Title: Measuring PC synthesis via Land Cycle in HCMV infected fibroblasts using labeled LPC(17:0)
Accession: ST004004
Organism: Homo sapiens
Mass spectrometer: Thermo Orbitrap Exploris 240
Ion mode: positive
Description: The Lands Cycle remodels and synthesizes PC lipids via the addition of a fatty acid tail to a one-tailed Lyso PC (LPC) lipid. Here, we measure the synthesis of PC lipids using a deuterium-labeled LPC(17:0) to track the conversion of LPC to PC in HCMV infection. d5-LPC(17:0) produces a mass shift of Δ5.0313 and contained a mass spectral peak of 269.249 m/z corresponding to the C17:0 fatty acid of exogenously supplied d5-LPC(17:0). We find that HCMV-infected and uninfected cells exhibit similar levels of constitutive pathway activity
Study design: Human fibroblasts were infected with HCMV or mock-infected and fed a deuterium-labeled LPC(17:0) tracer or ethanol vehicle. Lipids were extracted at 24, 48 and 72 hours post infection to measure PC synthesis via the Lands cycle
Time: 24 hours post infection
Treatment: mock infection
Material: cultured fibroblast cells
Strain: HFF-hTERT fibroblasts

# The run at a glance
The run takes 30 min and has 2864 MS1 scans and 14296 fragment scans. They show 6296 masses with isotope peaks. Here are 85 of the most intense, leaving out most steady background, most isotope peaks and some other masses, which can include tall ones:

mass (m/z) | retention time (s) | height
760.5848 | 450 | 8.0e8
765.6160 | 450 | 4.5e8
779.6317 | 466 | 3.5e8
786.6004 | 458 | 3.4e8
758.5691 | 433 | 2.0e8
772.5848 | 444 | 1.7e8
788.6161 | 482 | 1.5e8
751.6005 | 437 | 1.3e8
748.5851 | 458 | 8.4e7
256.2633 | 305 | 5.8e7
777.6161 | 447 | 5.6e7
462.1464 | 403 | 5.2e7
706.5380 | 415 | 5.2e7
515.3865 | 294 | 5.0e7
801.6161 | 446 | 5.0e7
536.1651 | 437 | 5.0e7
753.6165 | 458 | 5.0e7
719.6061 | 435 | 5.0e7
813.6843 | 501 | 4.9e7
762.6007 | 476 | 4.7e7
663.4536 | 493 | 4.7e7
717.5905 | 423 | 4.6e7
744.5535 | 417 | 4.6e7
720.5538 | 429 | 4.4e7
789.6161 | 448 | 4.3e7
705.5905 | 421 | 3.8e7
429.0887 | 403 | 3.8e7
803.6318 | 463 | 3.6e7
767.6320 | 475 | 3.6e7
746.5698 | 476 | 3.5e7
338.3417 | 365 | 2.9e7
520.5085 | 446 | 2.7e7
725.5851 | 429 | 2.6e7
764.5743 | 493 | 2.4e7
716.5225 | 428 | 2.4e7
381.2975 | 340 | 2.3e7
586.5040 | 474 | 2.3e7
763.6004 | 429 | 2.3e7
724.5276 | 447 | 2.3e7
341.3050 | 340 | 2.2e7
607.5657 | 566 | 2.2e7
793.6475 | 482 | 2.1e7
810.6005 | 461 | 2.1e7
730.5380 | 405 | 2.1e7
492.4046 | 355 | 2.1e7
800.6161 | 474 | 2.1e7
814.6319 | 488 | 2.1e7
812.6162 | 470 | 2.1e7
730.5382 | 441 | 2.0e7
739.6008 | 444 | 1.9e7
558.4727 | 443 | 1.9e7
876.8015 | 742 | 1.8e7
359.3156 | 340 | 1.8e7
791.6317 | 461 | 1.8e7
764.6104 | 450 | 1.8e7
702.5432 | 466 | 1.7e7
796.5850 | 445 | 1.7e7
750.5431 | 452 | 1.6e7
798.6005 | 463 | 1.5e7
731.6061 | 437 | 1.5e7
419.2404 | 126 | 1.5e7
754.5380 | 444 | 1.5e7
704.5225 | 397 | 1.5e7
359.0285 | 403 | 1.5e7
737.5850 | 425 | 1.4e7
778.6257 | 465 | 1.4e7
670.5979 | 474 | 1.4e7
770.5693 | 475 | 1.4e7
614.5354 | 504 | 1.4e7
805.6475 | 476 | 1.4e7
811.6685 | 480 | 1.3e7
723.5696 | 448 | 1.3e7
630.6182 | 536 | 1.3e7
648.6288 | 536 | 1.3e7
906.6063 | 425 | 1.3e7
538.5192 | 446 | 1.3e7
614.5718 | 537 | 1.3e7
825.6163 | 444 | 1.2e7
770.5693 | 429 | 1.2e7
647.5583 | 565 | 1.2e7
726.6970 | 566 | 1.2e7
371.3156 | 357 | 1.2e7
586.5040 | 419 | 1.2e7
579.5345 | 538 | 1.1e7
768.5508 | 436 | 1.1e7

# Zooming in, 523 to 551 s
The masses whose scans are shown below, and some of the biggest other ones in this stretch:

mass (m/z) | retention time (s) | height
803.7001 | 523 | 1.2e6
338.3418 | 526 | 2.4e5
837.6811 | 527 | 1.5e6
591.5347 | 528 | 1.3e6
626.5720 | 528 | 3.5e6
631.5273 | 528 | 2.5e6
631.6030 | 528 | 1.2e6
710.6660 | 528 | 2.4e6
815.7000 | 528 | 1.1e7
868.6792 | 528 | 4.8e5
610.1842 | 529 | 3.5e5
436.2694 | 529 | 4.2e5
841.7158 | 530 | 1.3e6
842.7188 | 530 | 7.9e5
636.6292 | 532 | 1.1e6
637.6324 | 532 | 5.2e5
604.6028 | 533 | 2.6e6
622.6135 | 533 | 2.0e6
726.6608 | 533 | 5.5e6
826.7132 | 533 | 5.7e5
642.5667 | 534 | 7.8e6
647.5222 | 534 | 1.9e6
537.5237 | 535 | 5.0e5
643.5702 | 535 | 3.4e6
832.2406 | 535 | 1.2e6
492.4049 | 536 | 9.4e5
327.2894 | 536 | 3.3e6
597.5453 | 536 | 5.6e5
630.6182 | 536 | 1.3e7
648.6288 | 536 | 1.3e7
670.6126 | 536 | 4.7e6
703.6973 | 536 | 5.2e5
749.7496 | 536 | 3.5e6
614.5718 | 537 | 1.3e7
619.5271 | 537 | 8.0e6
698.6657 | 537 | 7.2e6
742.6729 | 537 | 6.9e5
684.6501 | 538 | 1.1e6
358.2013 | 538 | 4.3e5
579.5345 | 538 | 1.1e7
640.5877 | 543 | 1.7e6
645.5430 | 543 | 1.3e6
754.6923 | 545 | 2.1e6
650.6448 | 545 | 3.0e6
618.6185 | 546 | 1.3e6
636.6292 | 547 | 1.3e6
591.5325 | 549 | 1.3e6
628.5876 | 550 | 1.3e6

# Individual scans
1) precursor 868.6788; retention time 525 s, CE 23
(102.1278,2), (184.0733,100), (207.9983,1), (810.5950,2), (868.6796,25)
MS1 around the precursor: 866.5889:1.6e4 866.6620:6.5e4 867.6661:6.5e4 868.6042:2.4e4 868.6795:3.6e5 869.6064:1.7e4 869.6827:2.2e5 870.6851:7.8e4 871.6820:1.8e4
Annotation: Probably PC 42:3, C50H94NO8P, as [M+H]+. Confidence 0.84.
Peak formulas, by exact mass: 868.6796 = C50H95NO8P+ (precursor); 184.0733 = C5H15NO4P+

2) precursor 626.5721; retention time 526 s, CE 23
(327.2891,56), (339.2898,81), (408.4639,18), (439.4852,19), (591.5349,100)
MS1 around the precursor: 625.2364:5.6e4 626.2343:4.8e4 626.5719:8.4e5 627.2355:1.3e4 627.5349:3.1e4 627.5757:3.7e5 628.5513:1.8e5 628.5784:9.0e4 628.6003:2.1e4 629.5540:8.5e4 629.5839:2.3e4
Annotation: [M+NH4]+ of DG 17:0_18:1, C38H72O5 (rule-based lipid annotation). Chain lengths come from the fragments; sn-positions and double-bond positions are open.
Peak formulas, by exact mass: 591.5349 = C38H71O4+ loss of H2O + NH3; 339.2898 = C21H39O3+; 327.2891 = C20H39O3+

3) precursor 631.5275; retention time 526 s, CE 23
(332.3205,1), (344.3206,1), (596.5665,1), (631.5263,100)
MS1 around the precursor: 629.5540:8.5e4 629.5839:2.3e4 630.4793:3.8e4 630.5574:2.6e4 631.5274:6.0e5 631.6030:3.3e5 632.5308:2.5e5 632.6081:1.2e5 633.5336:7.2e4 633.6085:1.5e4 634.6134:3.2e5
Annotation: Comes out with scan 2, and the two masses fit one molecule, C38H72O5, as [M+NH4]+ there and [M+Na]+ here. The ion is then C38H72NaO5+.

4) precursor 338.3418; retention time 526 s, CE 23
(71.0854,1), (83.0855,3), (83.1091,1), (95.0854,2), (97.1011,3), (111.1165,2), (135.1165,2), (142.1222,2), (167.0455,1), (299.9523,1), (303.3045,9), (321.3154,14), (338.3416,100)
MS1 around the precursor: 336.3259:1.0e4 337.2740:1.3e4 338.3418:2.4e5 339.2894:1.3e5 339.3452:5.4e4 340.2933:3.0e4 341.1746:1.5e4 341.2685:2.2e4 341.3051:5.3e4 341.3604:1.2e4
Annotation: Tentatively the lipid FA 22:1 amide (C22H43NO, [M+H]+). Confidence 0.69.
Peak formulas, by exact mass: 338.3416 = C22H44NO+ (precursor); 321.3154 = C22H41O+ loss of NH3; 303.3045 = C22H39+ loss of H2O + NH3; 142.1222 = C8H16NO+; 135.1165 = C10H15+; 111.1165 = C8H15+; 97.1011 = C7H13+; 95.0854 = C7H11+; 83.0855 = C6H11+; 71.0854 = C5H11+

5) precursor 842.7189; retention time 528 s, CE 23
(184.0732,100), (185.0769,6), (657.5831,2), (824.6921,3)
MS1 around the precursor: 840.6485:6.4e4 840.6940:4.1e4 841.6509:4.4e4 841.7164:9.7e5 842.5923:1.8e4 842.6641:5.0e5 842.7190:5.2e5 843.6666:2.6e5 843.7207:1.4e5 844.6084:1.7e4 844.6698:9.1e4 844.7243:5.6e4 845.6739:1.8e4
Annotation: Lipid SM 44:2;O2 (C49H97N2O6P, [M+H]+); chains and positions are not fixed. What was isolated is the M+1 isotope of that ion. Confidence 0.91.

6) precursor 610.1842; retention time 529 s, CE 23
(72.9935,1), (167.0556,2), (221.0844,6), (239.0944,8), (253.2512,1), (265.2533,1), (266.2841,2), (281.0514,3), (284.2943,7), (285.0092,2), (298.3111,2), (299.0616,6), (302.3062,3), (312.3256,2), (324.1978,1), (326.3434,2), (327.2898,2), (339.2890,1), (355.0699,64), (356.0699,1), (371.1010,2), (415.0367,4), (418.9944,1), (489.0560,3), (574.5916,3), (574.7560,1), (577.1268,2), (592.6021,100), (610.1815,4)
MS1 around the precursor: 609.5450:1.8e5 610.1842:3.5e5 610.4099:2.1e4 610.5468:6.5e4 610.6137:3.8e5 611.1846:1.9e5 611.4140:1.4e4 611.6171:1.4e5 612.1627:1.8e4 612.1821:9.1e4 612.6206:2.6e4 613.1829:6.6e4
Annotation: Likely siloxane background ion. Confidence 0.95. The spectrum may be mixed.

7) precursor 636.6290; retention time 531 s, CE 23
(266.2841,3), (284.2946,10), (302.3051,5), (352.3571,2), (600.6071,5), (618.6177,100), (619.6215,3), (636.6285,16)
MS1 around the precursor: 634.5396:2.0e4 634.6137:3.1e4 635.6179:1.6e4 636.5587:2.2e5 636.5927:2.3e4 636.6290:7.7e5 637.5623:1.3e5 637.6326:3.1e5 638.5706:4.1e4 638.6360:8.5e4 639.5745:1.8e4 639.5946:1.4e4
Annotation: Tentatively the lipid Cer 41:1;O2 (C41H81NO3, [M+H]+). Confidence 0.54.
Peak formulas, by exact mass: 636.6285 = C41H82NO3+ (precursor); 618.6177 = C41H80NO2+ loss of H2O; 600.6071 = C41H78NO+ loss of 2 H2O; 302.3051 = C18H40NO2+; 284.2946 = C18H38NO+

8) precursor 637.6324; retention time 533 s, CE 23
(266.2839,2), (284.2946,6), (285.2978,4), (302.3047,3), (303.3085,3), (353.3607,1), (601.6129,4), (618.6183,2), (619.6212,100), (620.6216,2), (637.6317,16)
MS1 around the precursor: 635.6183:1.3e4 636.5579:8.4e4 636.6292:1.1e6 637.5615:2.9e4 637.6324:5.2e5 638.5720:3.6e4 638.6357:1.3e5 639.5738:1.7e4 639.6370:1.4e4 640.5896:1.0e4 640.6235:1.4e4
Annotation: Best ion formula, uncertain: C41H82NO3+. What was isolated is the M+1 isotope of that ion.

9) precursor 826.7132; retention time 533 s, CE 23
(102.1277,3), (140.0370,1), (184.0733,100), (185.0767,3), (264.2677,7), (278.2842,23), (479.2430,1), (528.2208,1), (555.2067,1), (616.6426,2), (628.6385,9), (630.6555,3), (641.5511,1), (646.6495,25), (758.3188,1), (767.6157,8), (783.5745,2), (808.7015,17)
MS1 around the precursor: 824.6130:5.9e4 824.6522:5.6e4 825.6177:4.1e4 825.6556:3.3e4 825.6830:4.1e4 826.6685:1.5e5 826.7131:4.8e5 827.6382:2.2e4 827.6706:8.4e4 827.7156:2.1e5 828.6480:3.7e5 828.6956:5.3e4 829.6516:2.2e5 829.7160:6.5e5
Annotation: Neutral losses: H2O to 808.7015, C6H12O6 to 646.6495.

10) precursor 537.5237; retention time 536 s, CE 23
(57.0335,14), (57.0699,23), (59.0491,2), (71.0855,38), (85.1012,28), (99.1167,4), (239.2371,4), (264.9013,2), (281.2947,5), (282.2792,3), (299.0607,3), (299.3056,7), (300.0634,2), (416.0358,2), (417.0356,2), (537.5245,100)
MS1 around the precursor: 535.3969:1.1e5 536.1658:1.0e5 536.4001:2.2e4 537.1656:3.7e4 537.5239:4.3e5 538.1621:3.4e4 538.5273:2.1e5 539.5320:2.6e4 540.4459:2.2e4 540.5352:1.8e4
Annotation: Best ion formula, uncertain: C35H69O3+. Confidence 0.60.
Peak formulas, by exact mass: 537.5245 = C35H69O3+ (precursor); 239.2371 = C16H31O+; 99.1167 = C7H15+; 85.1012 = C6H13+; 71.0855 = C5H11+; 59.0491 = C3H7O+; 57.0699 = C4H9+; 57.0335 = C3H5O+

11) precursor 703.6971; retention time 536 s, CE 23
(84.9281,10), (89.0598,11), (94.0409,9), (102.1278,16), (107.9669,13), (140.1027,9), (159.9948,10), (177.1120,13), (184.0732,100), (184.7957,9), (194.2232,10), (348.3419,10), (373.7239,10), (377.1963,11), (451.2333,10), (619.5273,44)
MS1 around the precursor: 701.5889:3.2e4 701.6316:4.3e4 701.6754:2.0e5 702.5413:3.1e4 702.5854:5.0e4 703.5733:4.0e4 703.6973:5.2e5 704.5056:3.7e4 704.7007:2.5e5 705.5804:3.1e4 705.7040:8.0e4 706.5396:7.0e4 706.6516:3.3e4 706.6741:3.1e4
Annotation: Unassigned.

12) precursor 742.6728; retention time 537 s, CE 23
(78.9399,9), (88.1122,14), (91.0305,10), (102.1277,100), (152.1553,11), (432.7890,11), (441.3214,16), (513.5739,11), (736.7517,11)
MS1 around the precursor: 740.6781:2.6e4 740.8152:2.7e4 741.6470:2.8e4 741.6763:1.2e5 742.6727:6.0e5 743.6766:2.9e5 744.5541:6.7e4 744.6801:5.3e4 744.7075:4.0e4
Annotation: No confident match or formula.

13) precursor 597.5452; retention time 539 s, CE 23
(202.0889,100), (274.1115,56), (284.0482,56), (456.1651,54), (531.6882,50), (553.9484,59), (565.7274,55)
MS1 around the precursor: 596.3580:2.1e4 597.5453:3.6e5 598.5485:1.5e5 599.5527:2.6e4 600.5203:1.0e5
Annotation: Best ion formula, uncertain: C37H73O5+. This scan alone may not settle the call. Some main peaks are unassigned, so the spectrum may be mixed.

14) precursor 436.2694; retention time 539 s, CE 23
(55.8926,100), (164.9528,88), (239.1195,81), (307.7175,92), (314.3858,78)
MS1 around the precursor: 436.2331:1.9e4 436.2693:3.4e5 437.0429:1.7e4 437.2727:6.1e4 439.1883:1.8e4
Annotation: Best ion formula, uncertain: C24H38NO6+. This scan alone may not settle the call. Some main peaks are unassigned, so the spectrum may be mixed.

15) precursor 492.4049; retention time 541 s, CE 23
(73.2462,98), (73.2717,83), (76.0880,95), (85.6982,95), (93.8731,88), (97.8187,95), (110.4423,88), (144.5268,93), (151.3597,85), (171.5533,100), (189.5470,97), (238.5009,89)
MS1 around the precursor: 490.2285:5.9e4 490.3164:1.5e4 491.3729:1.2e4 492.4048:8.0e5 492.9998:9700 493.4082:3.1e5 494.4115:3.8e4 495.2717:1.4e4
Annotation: Best ion formula, uncertain: C30H54NO4+. This scan alone may not settle the call. Some main peaks are unassigned, so the spectrum may be mixed.

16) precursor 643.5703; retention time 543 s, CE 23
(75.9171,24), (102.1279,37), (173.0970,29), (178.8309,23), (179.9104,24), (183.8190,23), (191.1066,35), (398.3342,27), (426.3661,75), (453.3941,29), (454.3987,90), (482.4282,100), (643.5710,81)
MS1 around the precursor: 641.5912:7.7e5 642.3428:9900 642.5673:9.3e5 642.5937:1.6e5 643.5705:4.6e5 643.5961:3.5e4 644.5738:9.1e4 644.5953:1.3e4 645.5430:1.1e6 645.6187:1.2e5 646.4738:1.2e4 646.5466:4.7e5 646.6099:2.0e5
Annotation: The ion is C38H76NO6+. What was isolated is the M+1 isotope of that ion.

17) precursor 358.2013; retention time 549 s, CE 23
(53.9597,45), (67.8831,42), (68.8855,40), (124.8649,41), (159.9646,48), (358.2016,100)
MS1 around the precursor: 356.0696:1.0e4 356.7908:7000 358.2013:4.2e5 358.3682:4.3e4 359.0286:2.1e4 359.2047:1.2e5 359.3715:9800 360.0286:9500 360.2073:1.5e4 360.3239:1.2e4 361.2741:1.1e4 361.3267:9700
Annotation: Best ion formula, uncertain: C21H28NO4+. This scan alone may not settle the call.

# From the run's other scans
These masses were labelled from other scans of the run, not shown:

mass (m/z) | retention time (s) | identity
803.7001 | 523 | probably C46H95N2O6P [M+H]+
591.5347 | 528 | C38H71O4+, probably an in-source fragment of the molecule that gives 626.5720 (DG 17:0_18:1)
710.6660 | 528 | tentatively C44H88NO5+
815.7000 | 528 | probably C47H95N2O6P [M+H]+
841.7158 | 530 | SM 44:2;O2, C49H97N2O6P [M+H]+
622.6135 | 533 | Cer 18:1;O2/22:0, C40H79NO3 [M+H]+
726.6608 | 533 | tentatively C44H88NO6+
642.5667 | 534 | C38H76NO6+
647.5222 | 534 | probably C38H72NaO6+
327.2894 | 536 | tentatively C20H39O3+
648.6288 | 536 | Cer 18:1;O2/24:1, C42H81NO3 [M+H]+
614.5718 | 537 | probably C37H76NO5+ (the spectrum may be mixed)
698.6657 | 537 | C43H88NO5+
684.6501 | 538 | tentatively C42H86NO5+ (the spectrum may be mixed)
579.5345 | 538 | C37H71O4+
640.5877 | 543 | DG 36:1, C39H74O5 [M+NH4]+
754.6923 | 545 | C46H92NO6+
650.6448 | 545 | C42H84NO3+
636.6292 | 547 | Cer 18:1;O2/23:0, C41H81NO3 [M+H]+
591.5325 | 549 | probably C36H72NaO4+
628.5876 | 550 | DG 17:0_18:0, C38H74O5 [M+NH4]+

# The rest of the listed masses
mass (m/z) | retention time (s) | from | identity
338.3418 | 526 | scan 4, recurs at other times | tentatively FA 22:1 amide, C22H43NO [M+H]+, usually a lab contaminant (perhaps background, or a peak's tail)
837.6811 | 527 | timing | probably [M+Na]+ of the molecule that gives 815.7000 (C47H95N2O6P)
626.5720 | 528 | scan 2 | DG 17:0_18:1, C38H72O5 [M+NH4]+
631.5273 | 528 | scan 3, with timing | probably [M+Na]+ of the molecule that gives 626.5720 (DG 17:0_18:1)
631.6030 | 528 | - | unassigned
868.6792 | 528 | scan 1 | likely PC 42:3, C50H94NO8P [M+H]+
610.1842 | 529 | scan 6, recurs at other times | probably a siloxane background ion (perhaps background, or a peak's tail)
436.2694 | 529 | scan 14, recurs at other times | tentatively C24H38NO6+ (the spectrum may be mixed) (perhaps background, or a peak's tail)
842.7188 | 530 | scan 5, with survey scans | probably an isotope peak of 841.7158
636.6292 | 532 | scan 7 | tentatively Cer 41:1;O2, C41H81NO3 [M+H]+
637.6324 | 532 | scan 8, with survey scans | probably an isotope peak of 636.6292
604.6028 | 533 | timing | probably [M+H-H2O]+ of the molecule that gives 622.6135 (Cer 18:1;O2/22:0)
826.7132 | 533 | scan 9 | unassigned
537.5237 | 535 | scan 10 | tentatively C35H69O3+
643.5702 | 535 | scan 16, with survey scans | probably an isotope peak of 642.5667
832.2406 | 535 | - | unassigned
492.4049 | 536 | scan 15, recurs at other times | tentatively C30H54NO4+ (the spectrum may be mixed) (perhaps background, or a peak's tail)
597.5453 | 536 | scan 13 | tentatively C37H73O5+ (the spectrum may be mixed)
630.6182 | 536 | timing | probably [M+H-H2O]+ of the molecule that gives 648.6288 (Cer 18:1;O2/24:1)
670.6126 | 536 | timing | probably [M+Na]+ of the molecule that gives 648.6288 (Cer 18:1;O2/24:1)
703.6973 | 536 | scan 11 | unassigned
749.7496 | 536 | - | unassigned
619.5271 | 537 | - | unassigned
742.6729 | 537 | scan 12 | unassigned
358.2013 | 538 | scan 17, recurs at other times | tentatively C21H28NO4+ (perhaps background, or a peak's tail)
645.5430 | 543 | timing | probably [M+Na]+ of the molecule that gives 640.5877 (DG 36:1)
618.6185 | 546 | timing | probably [M+H-H2O]+ of the molecule that gives 636.6292 (Cer 18:1;O2/23:0)

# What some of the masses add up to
- At 528 s, 3 masses probably come from one molecule, DG 17:0_18:1 (C38H72O5): 626.5720 [M+NH4]+, 631.5273 [M+Na]+ and 591.5347 fragment.
- At 528 s, 2 masses probably come from one molecule, C47H95N2O6P: 815.7000 [M+H]+ and 837.6811 [M+Na]+.
- At 533 s, 2 masses probably come from one molecule, Cer 18:1;O2/22:0 (C40H79NO3): 622.6135 [M+H]+ and 604.6028 [M+H-H2O]+.
- At 536 s, 3 masses probably come from one molecule, Cer 18:1;O2/24:1 (C42H81NO3): 648.6288 [M+H]+, 670.6126 [M+Na]+ and 630.6182 [M+H-H2O]+.
- At 543 s, 2 masses probably come from one molecule, DG 36:1 (C39H74O5): 640.5877 [M+NH4]+ and 645.5430 [M+Na]+.
- At 547 s, 2 masses probably come from one molecule, Cer 18:1;O2/23:0 (C41H81NO3): 636.6292 [M+H]+ and 618.6185 [M+H-H2O]+.